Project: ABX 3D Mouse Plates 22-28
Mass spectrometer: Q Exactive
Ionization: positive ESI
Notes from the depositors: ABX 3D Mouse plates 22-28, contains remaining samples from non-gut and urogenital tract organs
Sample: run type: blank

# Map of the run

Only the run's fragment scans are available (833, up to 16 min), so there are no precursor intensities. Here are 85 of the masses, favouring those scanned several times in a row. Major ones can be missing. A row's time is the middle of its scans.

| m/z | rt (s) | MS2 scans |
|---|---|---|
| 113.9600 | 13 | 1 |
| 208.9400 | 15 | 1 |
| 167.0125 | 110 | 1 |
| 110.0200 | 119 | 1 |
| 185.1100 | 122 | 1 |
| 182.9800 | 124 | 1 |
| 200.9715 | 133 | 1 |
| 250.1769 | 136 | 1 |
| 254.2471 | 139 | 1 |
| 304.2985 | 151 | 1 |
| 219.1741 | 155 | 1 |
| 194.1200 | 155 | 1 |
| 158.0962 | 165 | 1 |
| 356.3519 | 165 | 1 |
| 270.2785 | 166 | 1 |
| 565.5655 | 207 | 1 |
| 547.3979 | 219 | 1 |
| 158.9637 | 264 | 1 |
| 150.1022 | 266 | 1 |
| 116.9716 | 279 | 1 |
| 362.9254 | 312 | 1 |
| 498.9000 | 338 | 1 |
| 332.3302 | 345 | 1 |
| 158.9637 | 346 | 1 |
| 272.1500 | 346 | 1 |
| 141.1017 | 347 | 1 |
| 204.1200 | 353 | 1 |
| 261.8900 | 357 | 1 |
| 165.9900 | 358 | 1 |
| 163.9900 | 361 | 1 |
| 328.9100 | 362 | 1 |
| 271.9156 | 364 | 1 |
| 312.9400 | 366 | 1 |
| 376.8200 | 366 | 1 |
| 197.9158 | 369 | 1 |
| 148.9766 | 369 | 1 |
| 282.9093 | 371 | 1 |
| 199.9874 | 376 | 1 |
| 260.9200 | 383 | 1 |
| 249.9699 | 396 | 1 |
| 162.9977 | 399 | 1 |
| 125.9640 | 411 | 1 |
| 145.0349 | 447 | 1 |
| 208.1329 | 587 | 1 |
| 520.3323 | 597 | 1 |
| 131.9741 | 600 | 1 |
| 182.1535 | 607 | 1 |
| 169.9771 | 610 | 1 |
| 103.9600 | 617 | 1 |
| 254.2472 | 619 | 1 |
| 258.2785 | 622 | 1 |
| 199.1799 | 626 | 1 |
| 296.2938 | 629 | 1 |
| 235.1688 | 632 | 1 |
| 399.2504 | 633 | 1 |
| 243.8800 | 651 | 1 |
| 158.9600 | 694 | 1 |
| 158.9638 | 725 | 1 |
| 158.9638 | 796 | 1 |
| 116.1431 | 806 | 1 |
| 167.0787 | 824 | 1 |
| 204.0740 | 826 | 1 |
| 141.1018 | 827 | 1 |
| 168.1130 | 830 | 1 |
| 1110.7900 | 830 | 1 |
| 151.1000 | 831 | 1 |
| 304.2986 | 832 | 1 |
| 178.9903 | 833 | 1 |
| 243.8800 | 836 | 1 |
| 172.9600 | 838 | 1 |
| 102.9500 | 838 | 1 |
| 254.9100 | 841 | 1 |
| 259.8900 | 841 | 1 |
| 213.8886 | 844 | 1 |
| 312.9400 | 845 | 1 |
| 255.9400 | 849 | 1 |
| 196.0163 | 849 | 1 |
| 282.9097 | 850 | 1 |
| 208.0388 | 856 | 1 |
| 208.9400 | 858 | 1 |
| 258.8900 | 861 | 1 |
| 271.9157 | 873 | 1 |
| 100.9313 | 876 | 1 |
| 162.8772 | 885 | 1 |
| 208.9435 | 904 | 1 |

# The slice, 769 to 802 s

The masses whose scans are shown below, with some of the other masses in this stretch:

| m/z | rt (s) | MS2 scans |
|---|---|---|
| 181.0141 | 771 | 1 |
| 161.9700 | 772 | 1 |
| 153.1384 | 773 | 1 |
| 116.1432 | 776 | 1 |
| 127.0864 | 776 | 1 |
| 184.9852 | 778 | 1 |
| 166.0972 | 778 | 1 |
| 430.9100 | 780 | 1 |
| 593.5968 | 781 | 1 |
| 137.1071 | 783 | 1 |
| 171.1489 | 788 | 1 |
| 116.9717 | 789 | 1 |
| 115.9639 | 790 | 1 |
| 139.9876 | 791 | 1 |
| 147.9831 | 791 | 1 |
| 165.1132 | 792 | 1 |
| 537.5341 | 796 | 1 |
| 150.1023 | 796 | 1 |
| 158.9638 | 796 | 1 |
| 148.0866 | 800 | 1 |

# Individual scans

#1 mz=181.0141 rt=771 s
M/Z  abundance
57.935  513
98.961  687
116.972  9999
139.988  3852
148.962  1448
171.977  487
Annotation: Likely inorganic or metal-containing ion. Estimated probability 0.80.

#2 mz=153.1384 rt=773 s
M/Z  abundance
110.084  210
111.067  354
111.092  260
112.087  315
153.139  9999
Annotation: Ion formula C9H17N2+; adduct and structure open.

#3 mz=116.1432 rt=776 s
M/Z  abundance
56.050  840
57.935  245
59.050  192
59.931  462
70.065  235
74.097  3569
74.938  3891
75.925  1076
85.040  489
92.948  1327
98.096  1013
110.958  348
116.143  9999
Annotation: Likely formula C7H17N ([M+H]+, ion C7H18N+).

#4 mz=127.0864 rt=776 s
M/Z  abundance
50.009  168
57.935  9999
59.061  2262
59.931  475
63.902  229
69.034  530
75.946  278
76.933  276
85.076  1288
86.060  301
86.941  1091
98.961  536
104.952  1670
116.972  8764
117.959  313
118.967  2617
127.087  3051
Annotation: Likely formula C6H10N2O ([M+H]+, ion C6H11N2O+). Much of the strong signal is not assigned to this ion.

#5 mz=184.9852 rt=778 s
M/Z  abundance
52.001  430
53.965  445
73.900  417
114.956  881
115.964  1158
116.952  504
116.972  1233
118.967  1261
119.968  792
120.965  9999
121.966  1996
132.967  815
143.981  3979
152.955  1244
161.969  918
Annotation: Likely inorganic or metal-containing ion. Estimated probability 0.80.

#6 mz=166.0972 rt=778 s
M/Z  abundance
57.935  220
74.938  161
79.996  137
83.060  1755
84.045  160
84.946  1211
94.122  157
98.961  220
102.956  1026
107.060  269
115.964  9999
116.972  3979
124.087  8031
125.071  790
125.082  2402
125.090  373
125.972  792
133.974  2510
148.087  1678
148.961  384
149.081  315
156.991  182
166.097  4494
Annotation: Ion formula C8H12N3O+; adduct and structure open. A better scan would help confirm this. Much of the strong signal is not assigned to this ion.

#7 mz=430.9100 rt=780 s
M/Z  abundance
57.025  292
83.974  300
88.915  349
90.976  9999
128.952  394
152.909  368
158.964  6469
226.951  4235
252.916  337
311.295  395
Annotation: Likely salt cluster ion. Estimated probability 0.80.

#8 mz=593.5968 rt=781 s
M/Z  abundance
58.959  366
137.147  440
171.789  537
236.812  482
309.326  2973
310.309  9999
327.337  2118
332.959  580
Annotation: [M+H]+ of C38H76N2O2; a weak lead is CCCCCCCCCCCCCCCCCC(=O)NCCNC(=O)CCCCCCCCCCCCCCCCC or something close to it. Estimated probability 0.52.
Peak formulas, by exact mass: 309.326 C20H41N2+ | 310.309 C20H40NO+ | 327.337 C20H43N2O+
Candidates for C38H76N2O2 [M+H]+, with the chance of each: CCCCCCCCCCCCCCCCCC(=O)NCCNC(=O)CCCCCCCCCCCCCCCCC 0.43 | none of these 0.57

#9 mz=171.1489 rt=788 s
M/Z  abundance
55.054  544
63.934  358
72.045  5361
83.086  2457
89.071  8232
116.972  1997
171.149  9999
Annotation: Likely formula C9H18N2O ([M+H]+, ion C9H19N2O+). Estimated probability 0.89.
Peak formulas, by exact mass: 55.054 C4H7+ | 72.045 C3H6NO+ loss of C6H13N | 83.086 C6H11+ loss of C3H8N2O | 89.071 C3H9N2O+ loss of C6H10 | 171.149 C9H19N2O+ (precursor)
Candidates for C9H18N2O [M+H]+, with the chance of each: 3-Cyclohexyl-1,1-dimethylurea, CN(C)C(=O)NC1CCCCC1 0.15 | none of these 0.85

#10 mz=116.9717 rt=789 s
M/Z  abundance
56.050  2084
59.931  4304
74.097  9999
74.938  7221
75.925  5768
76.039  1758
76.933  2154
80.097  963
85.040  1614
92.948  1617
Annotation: Likely inorganic or metal-containing ion. Estimated probability 0.80.

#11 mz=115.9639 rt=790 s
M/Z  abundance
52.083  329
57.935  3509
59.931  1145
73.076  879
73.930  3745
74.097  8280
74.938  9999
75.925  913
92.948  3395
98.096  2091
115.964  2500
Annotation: Likely inorganic or metal-containing ion. Estimated probability 0.80.

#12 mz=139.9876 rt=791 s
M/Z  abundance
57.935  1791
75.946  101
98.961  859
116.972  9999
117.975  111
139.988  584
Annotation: Likely inorganic or metal-containing ion. Estimated probability 0.80.

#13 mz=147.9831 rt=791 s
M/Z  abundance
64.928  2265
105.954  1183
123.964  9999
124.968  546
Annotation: Likely inorganic or metal-containing ion. Estimated probability 0.80.

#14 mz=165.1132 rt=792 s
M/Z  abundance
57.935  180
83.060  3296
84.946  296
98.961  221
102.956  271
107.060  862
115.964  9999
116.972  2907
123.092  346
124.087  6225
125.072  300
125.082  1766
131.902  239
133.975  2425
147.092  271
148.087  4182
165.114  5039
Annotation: Best ion formula, uncertain: C8H13N4+. Estimated probability 0.88.
Peak formulas, by exact mass: 83.060 C4H7N2+ loss of C4H6N2 | 107.060 C6H7N2+ loss of C2H6N2 | 124.087 C6H10N3+ loss of C2H3N | 125.082 C5H9N4+ loss of C3H4 | 148.087 C8H10N3+ loss of NH3 | 165.114 C8H13N4+ (precursor)

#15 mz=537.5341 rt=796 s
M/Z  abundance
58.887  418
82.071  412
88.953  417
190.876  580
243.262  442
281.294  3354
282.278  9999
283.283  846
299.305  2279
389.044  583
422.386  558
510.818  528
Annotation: [M+H]+ of C34H68N2O2; a weak lead is N-[2-(hexadecanoylamino)ethyl]hexadecanamide, CCCCCCCCCCCCCCCC(=O)NCCNC(=O)CCCCCCCCCCCCCCC or something close to it. Estimated probability 0.50.
Peak formulas, by exact mass: 281.294 C18H37N2+ | 282.278 C18H36NO+ | 299.305 C18H39N2O+
Candidates for C34H68N2O2 [M+H]+, with the chance of each: N-[2-(hexadecanoylamino)ethyl]hexadecanamide, CCCCCCCCCCCCCCCC(=O)NCCNC(=O)CCCCCCCCCCCCCCC 0.41 | none of these 0.59

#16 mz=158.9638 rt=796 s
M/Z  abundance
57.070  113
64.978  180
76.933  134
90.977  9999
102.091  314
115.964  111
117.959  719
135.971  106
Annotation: Likely salt cluster ion. Estimated probability 0.80.

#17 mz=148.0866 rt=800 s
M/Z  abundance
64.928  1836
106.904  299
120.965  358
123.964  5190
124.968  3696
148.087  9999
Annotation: Likely inorganic or metal-containing ion. A better scan would help confirm this. Estimated probability 0.56.

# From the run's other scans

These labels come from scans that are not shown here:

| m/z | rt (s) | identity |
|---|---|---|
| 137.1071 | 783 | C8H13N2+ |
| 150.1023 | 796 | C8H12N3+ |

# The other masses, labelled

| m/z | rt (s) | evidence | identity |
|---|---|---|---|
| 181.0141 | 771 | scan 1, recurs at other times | probably an inorganic or metal-containing ion (perhaps background, or a peak's tail) |
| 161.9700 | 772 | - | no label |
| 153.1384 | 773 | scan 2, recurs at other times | probably C9H17N2+ (perhaps background, or a peak's tail) |
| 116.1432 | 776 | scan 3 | probably C7H17N [M+H]+ |
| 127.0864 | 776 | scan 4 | probably C6H10N2O [M+H]+ (the spectrum may be mixed) |
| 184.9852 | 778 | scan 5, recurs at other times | probably an inorganic or metal-containing ion (perhaps background, or a peak's tail) |
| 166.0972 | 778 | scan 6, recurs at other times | probably C8H12N3O+ (the spectrum may be mixed) (perhaps background, or a peak's tail) |
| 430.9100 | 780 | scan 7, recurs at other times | probably a salt cluster ion (perhaps background, or a peak's tail) |
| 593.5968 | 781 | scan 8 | tentatively CCCCCCCCCCCCCCCCCC(=O)NCCNC(=O)CCCCCCCCCCCCCCCCC or an isomer, C38H76N2O2 [M+H]+, usually a lab contaminant |
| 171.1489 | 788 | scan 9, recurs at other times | probably C9H18N2O [M+H]+ (perhaps background, or a peak's tail) |
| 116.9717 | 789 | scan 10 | probably an inorganic or metal-containing ion |
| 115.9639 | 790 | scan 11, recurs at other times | probably an inorganic or metal-containing ion (perhaps background, or a peak's tail) |
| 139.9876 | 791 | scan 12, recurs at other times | probably an inorganic or metal-containing ion (perhaps background, or a peak's tail) |
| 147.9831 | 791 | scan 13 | probably an inorganic or metal-containing ion |
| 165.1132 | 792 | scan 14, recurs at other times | tentatively C8H13N4+ (perhaps background, or a peak's tail) |
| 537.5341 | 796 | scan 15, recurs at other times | tentatively N-[2-(hexadecanoylamino)ethyl]hexadecanamide or an isomer, C34H68N2O2 [M+H]+, usually a lab contaminant (perhaps background, or a peak's tail) |
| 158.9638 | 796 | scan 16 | probably a salt cluster ion |
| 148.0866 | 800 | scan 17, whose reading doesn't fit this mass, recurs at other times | no label (perhaps background, or a peak's tail) |